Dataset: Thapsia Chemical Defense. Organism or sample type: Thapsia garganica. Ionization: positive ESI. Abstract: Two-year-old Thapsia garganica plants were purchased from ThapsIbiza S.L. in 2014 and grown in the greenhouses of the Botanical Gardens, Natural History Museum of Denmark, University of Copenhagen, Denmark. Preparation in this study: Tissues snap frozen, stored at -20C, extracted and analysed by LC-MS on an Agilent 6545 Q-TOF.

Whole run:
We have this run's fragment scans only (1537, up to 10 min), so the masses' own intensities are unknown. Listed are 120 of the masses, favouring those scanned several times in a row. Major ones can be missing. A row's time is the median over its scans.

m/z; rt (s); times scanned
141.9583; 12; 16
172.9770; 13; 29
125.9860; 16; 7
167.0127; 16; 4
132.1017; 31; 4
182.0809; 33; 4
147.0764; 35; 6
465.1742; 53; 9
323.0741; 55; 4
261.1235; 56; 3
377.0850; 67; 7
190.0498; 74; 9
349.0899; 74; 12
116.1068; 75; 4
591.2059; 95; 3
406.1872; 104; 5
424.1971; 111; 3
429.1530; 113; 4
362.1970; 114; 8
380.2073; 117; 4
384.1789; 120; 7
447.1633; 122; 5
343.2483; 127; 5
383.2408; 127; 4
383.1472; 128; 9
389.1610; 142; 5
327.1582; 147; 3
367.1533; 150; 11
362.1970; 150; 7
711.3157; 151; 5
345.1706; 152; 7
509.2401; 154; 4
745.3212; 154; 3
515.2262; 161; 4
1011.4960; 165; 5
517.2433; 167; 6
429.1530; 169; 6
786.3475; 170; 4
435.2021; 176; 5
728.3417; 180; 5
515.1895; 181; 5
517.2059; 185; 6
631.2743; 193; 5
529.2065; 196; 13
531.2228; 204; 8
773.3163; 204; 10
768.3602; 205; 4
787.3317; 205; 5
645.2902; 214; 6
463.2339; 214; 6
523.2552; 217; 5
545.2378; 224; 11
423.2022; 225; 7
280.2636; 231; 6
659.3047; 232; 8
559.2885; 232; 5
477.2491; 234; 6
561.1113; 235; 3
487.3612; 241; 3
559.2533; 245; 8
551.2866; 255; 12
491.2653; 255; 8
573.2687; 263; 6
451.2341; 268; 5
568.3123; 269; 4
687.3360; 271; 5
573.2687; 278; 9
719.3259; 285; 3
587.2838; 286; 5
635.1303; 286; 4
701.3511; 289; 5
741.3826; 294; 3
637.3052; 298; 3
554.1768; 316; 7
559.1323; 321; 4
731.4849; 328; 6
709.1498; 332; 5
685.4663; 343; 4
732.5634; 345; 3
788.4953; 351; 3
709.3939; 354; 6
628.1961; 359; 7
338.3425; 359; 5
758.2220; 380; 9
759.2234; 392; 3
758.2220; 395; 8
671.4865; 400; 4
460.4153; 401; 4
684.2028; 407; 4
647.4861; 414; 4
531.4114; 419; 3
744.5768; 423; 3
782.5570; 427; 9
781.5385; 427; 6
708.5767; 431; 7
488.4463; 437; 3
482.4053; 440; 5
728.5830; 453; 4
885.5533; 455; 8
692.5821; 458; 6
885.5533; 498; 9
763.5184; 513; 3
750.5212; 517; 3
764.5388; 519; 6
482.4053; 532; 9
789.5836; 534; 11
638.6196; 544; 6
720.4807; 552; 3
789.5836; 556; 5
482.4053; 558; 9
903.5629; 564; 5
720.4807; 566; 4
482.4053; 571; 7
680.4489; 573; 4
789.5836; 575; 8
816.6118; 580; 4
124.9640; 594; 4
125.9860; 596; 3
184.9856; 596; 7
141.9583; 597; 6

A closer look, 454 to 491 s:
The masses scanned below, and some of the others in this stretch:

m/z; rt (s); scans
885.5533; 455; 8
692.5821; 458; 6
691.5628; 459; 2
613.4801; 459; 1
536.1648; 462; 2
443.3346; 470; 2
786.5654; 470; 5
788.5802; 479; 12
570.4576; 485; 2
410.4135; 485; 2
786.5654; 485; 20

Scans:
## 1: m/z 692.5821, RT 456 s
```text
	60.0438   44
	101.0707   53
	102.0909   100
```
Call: By mass alone: 101.0707 C4H9N2O+, 60.0438 C2H6NO+.

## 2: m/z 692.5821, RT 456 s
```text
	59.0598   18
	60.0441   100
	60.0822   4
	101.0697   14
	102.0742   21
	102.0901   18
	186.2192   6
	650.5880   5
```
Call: By mass alone: 101.0697 C4H9N2O+, 60.0441 C2H6NO+, 59.0598 C2H7N2+.

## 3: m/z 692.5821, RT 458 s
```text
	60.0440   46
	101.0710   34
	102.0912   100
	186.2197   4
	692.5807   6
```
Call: By mass alone: 101.0710 C4H9N2O+, 60.0440 C2H6NO+.

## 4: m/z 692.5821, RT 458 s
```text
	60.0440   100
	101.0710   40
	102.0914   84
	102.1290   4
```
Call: By mass alone: 101.0710 C4H9N2O+, 60.0440 C2H6NO+.

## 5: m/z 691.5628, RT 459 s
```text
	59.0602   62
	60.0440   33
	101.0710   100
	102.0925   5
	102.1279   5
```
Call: By mass alone: 102.1279 C6H16N+, 101.0710 C4H9N2O+, 60.0440 C2H6NO+, 59.0602 C2H7N2+. Ranked ion formulas (unconfirmed): C41H75N2O6+ 0.23.

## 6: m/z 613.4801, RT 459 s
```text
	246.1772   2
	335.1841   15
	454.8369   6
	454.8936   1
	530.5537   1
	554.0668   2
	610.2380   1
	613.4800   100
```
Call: Best ion formula, uncertain: C37H66NaO5+. This ion alone may not settle the call.

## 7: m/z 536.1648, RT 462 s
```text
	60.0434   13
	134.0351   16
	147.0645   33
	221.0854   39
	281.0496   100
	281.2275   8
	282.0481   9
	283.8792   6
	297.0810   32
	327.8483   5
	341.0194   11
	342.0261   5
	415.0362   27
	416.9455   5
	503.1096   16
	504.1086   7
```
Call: Likely siloxane background ion. A better scan would help confirm this.

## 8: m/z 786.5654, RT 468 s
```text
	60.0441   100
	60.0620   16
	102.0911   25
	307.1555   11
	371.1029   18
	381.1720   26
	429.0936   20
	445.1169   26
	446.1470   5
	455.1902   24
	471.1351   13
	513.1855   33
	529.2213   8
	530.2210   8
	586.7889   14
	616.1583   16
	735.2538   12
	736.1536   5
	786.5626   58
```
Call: Best ion formula, uncertain: C43H81NO9P+. A better scan would help confirm this.

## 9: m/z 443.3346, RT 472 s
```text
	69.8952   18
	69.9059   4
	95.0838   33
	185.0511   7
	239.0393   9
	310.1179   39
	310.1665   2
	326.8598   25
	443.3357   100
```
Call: Best ion formula, uncertain: C23H48NaO6+. A better scan would help confirm this.

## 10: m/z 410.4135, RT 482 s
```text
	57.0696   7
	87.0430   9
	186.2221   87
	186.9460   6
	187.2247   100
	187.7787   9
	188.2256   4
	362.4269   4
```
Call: By mass alone: 87.0430 C4H7O2+, 57.0696 C4H9+.

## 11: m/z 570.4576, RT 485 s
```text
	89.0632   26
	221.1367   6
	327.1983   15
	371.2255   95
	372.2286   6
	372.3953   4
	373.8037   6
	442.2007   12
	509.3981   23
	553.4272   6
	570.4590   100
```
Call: Likely formula C29H60O9 ([M+NH4]+, ion C29H64NO9+). A better scan would help confirm this.
Peaks:
570.4590 C29H64NO9+ precursor
553.4272 C29H61O9+ (loss of NH3)
371.2255 C16H35O9+
221.1367 C10H21O5+
Possible structures for C29H60O9 [M+NH4]+ (probability):
CCCCCCCCCCCC(C)OCCOCCOCCOCCOCCOCCOCCOCCO (0.22)
CCCCCCCCCCCCCOCCOCCOCCOCCOCCOCCOCCOCCO (0.15)
not listed (0.63)

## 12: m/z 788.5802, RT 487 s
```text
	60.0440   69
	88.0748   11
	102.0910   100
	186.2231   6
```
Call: By mass alone: 88.0748 C4H10NO+, 60.0440 C2H6NO+.

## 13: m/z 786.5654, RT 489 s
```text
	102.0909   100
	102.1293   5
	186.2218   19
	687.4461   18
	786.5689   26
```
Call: Tentatively the lipid PS O-37:3 (C43H80NO9P, [M+H]+). A better scan would help confirm this.
Peaks:
786.5689 C43H81NO9P+ precursor
687.4461 C36H66NO9P+•
186.2218 C12H28N+
102.0909 C5H12NO+

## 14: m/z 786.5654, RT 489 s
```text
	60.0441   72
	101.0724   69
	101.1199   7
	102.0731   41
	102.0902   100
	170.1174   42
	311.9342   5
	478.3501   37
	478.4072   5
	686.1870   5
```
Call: Tentatively the lipid PS O-37:3 (C43H80NO9P, [M+H]+). A better scan would help confirm this.
Peaks:
478.4072 C26H56NO6+
478.3501 C28H48NO5+
170.1174 C9H16NO2+
102.0902 C5H12NO+
60.0441 C2H6NO+

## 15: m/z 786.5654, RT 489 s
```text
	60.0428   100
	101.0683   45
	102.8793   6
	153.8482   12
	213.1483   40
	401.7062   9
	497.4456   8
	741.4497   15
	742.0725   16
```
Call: Best ion formula, uncertain: C43H81NO9P+. A better scan would help confirm this. Much of the strong signal is not assigned to this ion.

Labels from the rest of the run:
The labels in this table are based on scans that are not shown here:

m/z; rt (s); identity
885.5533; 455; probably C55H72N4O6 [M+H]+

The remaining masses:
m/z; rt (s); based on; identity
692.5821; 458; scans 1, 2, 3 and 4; no label
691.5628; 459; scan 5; no label
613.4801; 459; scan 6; tentatively C37H66NaO5+
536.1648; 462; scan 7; probably a siloxane background ion
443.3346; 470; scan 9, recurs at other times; tentatively C23H48NaO6+ (perhaps background, or a peak's tail)
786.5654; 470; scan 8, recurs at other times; tentatively C43H81NO9P+ (perhaps background, or a peak's tail)
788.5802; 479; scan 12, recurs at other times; no label (perhaps background, or a peak's tail)
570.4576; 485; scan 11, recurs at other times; probably C29H60O9 [M+NH4]+ (perhaps background, or a peak's tail)
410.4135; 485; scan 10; no label
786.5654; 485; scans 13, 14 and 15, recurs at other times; tentatively PS O-37:3, C43H80NO9P [M+H]+ (perhaps background, or a peak's tail)